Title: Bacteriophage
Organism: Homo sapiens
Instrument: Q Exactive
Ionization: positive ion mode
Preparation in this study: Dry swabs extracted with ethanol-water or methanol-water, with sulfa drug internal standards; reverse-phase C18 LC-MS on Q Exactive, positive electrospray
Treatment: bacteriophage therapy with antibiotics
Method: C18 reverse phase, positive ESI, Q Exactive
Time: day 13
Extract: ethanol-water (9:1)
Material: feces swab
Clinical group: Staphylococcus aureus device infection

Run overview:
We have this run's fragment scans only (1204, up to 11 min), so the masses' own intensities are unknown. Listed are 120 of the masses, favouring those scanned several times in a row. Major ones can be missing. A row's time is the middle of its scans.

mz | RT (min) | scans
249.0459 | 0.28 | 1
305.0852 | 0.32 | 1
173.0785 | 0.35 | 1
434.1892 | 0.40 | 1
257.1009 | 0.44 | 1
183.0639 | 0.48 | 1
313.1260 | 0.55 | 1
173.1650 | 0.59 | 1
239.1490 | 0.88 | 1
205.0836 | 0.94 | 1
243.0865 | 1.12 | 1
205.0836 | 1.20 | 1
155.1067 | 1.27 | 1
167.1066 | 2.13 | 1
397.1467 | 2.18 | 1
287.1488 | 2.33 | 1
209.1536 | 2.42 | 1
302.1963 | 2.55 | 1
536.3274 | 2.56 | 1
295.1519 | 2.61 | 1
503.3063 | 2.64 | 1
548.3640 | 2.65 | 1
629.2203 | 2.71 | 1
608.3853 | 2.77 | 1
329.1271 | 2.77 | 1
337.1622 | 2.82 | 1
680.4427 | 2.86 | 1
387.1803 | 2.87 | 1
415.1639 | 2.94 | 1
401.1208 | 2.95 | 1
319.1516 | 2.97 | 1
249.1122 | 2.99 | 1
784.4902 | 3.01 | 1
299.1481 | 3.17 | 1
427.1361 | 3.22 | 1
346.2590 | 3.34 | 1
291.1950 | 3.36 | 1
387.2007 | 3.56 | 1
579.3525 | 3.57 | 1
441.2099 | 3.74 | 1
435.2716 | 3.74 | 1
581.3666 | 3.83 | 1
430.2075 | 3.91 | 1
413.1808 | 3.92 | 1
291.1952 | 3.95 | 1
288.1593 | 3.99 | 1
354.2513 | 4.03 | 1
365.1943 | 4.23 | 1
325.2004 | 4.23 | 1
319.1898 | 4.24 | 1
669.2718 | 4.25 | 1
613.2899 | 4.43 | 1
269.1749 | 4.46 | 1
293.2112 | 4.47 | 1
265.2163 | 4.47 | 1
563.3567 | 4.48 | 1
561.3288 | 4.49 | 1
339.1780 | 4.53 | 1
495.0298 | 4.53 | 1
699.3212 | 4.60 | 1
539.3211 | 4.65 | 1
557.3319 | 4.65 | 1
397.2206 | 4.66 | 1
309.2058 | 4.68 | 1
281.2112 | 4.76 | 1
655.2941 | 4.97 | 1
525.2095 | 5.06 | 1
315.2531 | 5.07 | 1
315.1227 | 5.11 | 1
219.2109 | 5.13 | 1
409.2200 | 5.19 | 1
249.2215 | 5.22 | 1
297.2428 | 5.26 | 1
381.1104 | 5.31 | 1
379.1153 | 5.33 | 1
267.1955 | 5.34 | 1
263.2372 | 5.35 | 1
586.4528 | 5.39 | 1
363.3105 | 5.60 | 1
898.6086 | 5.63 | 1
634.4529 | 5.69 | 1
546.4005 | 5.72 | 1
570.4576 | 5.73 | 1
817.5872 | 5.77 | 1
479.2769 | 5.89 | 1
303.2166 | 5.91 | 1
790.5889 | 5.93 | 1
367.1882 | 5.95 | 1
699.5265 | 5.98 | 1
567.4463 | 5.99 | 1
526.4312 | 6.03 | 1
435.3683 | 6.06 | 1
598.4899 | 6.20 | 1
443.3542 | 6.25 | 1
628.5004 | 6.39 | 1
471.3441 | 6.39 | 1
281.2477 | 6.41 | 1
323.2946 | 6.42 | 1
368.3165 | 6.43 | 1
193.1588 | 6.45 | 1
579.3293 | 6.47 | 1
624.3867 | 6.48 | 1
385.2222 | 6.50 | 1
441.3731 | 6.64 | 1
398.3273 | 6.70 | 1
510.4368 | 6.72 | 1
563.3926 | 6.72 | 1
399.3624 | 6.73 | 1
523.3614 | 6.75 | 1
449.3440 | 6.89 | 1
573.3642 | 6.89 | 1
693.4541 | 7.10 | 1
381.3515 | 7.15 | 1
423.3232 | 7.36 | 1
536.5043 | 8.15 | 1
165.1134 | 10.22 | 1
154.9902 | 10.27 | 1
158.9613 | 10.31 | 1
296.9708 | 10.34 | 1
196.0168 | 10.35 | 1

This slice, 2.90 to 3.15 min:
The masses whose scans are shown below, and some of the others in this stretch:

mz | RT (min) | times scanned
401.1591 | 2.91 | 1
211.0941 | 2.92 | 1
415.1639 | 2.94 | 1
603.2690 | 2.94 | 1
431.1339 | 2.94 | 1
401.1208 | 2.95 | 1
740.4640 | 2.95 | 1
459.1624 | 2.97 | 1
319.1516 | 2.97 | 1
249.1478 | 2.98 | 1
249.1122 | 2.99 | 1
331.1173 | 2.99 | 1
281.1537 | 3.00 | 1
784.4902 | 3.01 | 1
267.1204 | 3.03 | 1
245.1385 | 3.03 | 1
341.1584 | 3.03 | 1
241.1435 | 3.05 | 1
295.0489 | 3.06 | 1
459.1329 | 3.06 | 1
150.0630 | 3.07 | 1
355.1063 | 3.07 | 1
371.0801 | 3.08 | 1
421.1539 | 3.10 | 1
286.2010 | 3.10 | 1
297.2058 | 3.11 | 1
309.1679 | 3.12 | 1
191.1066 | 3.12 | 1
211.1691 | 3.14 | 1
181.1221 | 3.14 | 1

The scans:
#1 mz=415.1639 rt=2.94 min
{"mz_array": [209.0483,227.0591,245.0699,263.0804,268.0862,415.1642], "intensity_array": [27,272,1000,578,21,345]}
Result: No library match. No confident formula.

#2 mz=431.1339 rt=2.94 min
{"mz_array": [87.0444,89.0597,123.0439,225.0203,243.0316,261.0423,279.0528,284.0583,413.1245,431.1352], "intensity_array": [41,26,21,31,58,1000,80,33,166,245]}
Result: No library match. No confident formula. Losses from the precursor: H2O to 413.1245.

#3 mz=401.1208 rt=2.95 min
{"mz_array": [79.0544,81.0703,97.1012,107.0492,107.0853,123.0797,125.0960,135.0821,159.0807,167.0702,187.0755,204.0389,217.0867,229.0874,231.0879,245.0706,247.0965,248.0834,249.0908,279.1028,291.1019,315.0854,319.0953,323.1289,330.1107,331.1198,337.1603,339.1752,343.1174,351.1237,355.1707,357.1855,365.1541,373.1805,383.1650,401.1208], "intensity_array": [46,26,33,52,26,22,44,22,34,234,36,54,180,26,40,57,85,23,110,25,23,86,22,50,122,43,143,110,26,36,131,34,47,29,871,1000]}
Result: Ion C19H22NaO8+, likely [M+Na]+ of C19H22O8; structure open.

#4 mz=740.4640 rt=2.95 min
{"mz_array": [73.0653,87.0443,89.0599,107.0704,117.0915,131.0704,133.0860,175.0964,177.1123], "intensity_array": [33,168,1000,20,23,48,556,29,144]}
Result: [M+NH4]+ of C32H66O17, probably HO-PEG16-OH, OCCOCCOCCOCCOCCOCCOCCOCCOCCOCCOCCOCCOCCOCCOCCOCCO. Likely class: Organooxygen compounds.
Peaks:
- 177.1123: C8H17O4+
- 133.0860: C6H13O3+
- 131.0704: C6H11O3+
- 89.0599: C4H9O2+
- 87.0443: C4H7O2+
Ranked candidates for C32H66O17 [M+NH4]+:
- HO-PEG16-OH, OCCOCCOCCOCCOCCOCCOCCOCCOCCOCCOCCOCCOCCOCCOCCOCCO 84%
- none of these 16%

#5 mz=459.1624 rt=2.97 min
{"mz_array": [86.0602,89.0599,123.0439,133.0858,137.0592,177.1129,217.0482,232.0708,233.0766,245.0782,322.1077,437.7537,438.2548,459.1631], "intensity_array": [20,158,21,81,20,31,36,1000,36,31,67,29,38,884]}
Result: Tentatively COc1cc(C(O)C(CO)Oc2c(OC)cc(C=CCO)cc2OC)cc(OC)c1O (C22H28O9, [M+Na]+).
Peaks:
- 459.1631: C22H28NaO9+ (precursor)
- 232.0708: C11H13NaO4+•
- 133.0858: C6H13O3+
- 89.0599: C4H9O2+
Ranked candidates for C22H28O9 [M+Na]+:
- COc1cc(C(O)C(CO)Oc2c(OC)cc(C=CCO)cc2OC)cc(OC)c1O 51%
- none of these 49%

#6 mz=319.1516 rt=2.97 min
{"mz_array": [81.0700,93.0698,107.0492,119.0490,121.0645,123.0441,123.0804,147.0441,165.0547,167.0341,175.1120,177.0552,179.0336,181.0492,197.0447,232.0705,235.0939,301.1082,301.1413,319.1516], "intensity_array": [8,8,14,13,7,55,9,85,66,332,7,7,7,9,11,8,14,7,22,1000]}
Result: Ion C16H24NaO5+, likely [M+Na]+ of C16H24O5; structure open.
Peaks:
- 319.1516: C16H24NaO5+ (precursor)
- 301.1413: C16H22NaO4+
- 235.0939: C11H16NaO4+
- 167.0341: C8H7O4+
- 165.0547: C9H9O3+
- 147.0441: C9H7O2+
- 123.0441: C7H7O2+
- 107.0492: C7H7O+

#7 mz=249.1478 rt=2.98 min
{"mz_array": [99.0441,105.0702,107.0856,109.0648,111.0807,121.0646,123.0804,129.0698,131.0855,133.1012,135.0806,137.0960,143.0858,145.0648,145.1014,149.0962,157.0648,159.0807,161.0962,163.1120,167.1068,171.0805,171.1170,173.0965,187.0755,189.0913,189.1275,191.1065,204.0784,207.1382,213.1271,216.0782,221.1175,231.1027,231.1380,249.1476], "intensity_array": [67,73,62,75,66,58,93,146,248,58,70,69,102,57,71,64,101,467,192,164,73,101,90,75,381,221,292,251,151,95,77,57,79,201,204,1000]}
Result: Composition C15H21O3+; not identified further.
Peaks:
- 249.1476: C15H21O3+ (precursor)
- 231.1380: C15H19O2+
- 221.1175: C13H17O3+
- 213.1271: C15H17O+
- 207.1382: C13H19O2+
- 191.1065: C12H15O2+
- 189.1275: C13H17O+
- 189.0913: C12H13O2+
- 187.0755: C12H11O2+
- 173.0965: C12H13O+
- 171.1170: C13H15+
- 171.0805: C12H11O+
- 167.1068: C10H15O2+
- 163.1120: C11H15O+
- 161.0962: C11H13O+
- 159.0807: C11H11O+
- 149.0962: C10H13O+
- 145.1014: C11H13+
- 145.0648: C10H9O+
- 143.0858: C11H11+
- 137.0960: C9H13O+
- 135.0806: C9H11O+
- 133.1012: C10H13+
- 131.0855: C10H11+
- 129.0698: C10H9+
- 123.0804: C8H11O+
- 121.0646: C8H9O+
- 111.0807: C7H11O+
- 109.0648: C7H9O+
- 107.0856: C8H11+
- 105.0702: C8H9+
- 99.0441: C5H7O2+

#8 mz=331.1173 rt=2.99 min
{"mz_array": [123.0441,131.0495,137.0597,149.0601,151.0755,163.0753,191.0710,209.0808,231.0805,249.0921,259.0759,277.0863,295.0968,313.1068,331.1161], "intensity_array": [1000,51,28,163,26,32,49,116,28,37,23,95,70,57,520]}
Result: Tentatively 3,4-bis[(3,4-dihydroxyphenyl)methyl]oxolan-2-one, O=C1OCC(Cc2ccc(O)c(O)c2)C1Cc1ccc(O)c(O)c1 (C18H18O6, [M+H]+). Likely class: Furanoid lignans.
Peaks:
- 331.1161: C18H19O6+ (precursor)
- 313.1068: C18H17O5+
- 295.0968: C18H15O4+
- 277.0863: C18H13O3+
- 209.0808: C11H13O4+
- 191.0710: C11H11O3+
- 149.0601: C9H9O2+
- 131.0495: C9H7O+
- 123.0441: C7H7O2+
Ranked candidates for C18H18O6 [M+H]+:
- 3,4-bis[(3,4-dihydroxyphenyl)methyl]oxolan-2-one, O=C1OCC(Cc2ccc(O)c(O)c2)C1Cc1ccc(O)c(O)c1 54%
- 4,4-bis[(3,4-dihydroxyphenyl)methyl]oxolan-2-one, O=C1CC(Cc2ccc(O)c(O)c2)(Cc2ccc(O)c(O)c2)CO1 6%
- none of these 40%

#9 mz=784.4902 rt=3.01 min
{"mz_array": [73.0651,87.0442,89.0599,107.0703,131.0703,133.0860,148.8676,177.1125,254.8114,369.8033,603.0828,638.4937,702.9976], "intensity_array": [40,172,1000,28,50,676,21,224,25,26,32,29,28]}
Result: [M+NH4]+ of C34H70O18, probably HO-PEG17-OH, OCCOCCOCCOCCOCCOCCOCCOCCOCCOCCOCCOCCOCCOCCOCCOCCOCCO. Likely class: Organooxygen compounds.
Peaks:
- 177.1125: C8H17O4+
- 133.0860: C6H13O3+
- 131.0703: C6H11O3+
- 89.0599: C4H9O2+
- 87.0442: C4H7O2+
- 73.0651: C4H9O+
Ranked candidates for C34H70O18 [M+NH4]+:
- HO-PEG17-OH, OCCOCCOCCOCCOCCOCCOCCOCCOCCOCCOCCOCCOCCOCCOCCOCCOCCO 87%
- none of these 13%

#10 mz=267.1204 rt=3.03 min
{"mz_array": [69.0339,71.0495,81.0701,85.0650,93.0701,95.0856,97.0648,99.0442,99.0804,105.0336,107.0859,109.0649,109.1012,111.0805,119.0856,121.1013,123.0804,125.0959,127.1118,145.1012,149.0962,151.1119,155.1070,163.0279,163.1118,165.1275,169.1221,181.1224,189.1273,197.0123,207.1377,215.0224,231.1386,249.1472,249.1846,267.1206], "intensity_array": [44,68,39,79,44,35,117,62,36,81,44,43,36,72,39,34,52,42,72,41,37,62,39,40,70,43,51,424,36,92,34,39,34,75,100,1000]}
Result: Ion C12H20NaO5+, likely [M+Na]+ of C12H20O5; structure open. A better scan would help confirm this.
Peaks:
- 267.1206: C12H20NaO5+ (precursor)
- 181.1224: C11H17O2+
- 169.1221: C10H17O2+
- 165.1275: C11H17O+
- 163.1118: C11H15O+
- 155.1070: C9H15O2+
- 151.1119: C10H15O+
- 149.0962: C10H13O+
- 145.1012: C11H13+
- 127.1118: C8H15O+
- 125.0959: C8H13O+
- 123.0804: C8H11O+
- 121.1013: C9H13+
- 119.0856: C9H11+
- 111.0805: C7H11O+
- 109.1012: C8H13+
- 109.0649: C7H9O+
- 107.0859: C8H11+
- 105.0336: C7H5O+
- 99.0804: C6H11O+
- 99.0442: C5H7O2+
- 97.0648: C6H9O+
- 95.0856: C7H11+
- 93.0701: C7H9+
- 85.0650: C5H9O+
- 81.0701: C6H9+
- 71.0495: C4H7O+
- 69.0339: C4H5O+

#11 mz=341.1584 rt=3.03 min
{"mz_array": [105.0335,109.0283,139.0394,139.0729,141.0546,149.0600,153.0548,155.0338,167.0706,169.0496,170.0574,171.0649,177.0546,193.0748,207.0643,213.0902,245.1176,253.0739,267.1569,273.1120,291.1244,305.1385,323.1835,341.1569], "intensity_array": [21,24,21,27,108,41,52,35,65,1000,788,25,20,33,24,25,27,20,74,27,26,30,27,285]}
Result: Best ion formula, uncertain: C17H25O7+. Another ion of the same compound would help confirm this.
Peaks:
- 341.1569: C17H25O7+ (precursor)
- 170.0574: C8H10O4+•
- 169.0496: C8H9O4+
- 167.0706: C9H11O3+
- 153.0548: C8H9O3+
- 149.0600: C9H9O2+
- 141.0546: C7H9O3+

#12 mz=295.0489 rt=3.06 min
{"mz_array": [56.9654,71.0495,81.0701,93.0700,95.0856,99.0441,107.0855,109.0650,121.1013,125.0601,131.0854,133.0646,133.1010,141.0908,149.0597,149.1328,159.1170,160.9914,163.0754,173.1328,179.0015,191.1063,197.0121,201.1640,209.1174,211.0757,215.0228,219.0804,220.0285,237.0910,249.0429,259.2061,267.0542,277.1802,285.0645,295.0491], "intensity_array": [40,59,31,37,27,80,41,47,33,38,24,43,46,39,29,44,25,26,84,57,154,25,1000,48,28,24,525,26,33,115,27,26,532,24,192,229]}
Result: Reads as metal adduct ion. A better scan would help confirm this.

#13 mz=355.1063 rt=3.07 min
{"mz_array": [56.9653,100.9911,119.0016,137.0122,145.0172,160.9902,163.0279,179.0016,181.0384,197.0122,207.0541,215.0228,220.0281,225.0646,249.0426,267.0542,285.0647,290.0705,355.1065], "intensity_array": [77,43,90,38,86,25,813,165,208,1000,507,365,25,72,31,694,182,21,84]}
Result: Reads as metal adduct ion.

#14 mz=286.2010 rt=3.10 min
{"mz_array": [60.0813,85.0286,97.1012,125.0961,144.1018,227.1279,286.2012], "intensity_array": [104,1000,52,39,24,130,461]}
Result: Composition C15H28NO4+; not identified further. Likely class: Fatty Acyls.
Peaks:
- 286.2012: C15H28NO4+ (precursor)
- 227.1279: C12H19O4+
- 97.1012: C7H13+
- 85.0286: C4H5O2+
- 60.0813: C3H10N+

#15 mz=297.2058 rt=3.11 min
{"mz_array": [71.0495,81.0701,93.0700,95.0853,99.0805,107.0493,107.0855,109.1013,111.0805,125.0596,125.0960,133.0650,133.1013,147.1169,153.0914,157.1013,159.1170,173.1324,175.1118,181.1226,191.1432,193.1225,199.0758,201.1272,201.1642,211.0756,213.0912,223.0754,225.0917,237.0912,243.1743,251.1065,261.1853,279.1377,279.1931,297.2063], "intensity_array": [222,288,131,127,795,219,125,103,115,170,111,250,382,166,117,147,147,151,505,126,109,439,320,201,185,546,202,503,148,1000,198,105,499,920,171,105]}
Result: Ion C17H29O4+, likely [M+H]+ of C17H28O4; structure open. A better scan would help confirm this.
Peaks:
- 297.2063: C17H29O4+ (precursor)
- 261.1853: C17H25O2+
- 243.1743: C17H23O+
- 201.1642: C15H21+
- 201.1272: C14H17O+
- 193.1225: C12H17O2+
- 191.1432: C13H19O+
- 181.1226: C11H17O2+
- 159.1170: C12H15+
- 157.1013: C12H13+
- 153.0914: C9H13O2+
- 147.1169: C11H15+
- 133.1013: C10H13+
- 133.0650: C9H9O+
- 125.0960: C8H13O+
- 125.0596: C7H9O2+
- 111.0805: C7H11O+
- 109.1013: C8H13+
- 107.0855: C8H11+
- 107.0493: C7H7O+
- 99.0805: C6H11O+
- 95.0853: C7H11+
- 93.0700: C7H9+
- 81.0701: C6H9+
- 71.0495: C4H7O+
Ranked candidates for C17H28O4 [M+H]+:
- Albocycline K3, CC1=CC=CC(C)(O)CCC(=O)OC(C)C(C)CCC1O 9%
- 2,3-dihydrocineromycin B, CC1=CCCC(C)C(C)OC(=O)CCC(C)(O)C=CC1O 6%
- none of these 85%

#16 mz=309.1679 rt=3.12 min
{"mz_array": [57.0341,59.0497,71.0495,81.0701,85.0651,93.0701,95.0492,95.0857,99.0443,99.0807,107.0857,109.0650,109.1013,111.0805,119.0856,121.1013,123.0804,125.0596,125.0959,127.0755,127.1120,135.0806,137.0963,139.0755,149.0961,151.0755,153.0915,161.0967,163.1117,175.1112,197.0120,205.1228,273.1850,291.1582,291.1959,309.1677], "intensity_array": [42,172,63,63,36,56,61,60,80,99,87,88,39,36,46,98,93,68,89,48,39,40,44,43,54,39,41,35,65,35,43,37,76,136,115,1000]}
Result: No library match. No confident formula. Losses from the precursor: H2O to 291.1582. Fragments with one fitting formula: 163.1117 C11H15O+, 153.0915 C9H13O2+, 151.0755 C9H11O2+, 149.0961 C10H13O+, 139.0755 C8H11O2+, 137.0963 C9H13O+, 135.0806 C9H11O+, 127.1120 C8H15O+, 127.0755 C7H11O2+, 125.0959 C8H13O+, 125.0596 C7H9O2+, 123.0804 C8H11O+, 121.1013 C9H13+, 119.0856 C9H11+, 111.0805 C7H11O+, 109.1013 C8H13+, 109.0650 C7H9O+, 107.0857 C8H11+, 99.0807 C6H11O+, 99.0443 C5H7O2+, 95.0857 C7H11+, 95.0492 C6H7O+, 93.0701 C7H9+, 85.0651 C5H9O+, 81.0701 C6H9+, 71.0495 C4H7O+, 59.0497 C3H7O+.

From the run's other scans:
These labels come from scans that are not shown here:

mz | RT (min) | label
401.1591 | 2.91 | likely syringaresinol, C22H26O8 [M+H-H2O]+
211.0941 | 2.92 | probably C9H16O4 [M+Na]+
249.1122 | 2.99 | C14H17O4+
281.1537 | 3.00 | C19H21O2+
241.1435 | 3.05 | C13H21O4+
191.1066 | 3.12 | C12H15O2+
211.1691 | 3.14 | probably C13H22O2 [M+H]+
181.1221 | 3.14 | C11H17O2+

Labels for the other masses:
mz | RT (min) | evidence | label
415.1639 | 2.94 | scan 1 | no label
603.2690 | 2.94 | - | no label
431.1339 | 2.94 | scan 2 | no label
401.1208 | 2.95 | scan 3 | probably C19H22O8 [M+Na]+
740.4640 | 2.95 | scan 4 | likely HO-PEG16-OH, C32H66O17 [M+NH4]+, usually a lab contaminant
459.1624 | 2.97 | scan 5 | tentatively COc1cc(C(O)C(CO)Oc2c(OC)cc(C=CCO)cc2OC)cc(OC)c1O, C22H28O9 [M+Na]+
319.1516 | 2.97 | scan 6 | probably C16H24O5 [M+Na]+
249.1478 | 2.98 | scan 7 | C15H21O3+
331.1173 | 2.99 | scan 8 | tentatively 3,4-bis[(3,4-dihydroxyphenyl)methyl]oxolan-2-one, C18H18O6 [M+H]+
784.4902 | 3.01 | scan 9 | likely HO-PEG17-OH, C34H70O18 [M+NH4]+, usually a lab contaminant
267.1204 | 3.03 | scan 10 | probably C12H20O5 [M+Na]+
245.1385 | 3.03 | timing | probably [M+H]+ of the molecule that gives 267.1204 (C12H20O5)
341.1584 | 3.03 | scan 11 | tentatively C17H25O7+
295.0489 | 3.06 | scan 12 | probably a metal adduct ion
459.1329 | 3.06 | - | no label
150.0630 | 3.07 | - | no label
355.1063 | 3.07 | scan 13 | probably a metal adduct ion
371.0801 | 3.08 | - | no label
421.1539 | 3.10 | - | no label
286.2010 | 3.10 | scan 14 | C15H28NO4+
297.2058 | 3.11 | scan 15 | probably C17H28O4 [M+H]+
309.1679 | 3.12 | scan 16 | no label

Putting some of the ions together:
- At 3.03 min, 2 masses probably come from one molecule, C12H20O5: 267.1204 [M+Na]+ and 245.1385 [M+H]+.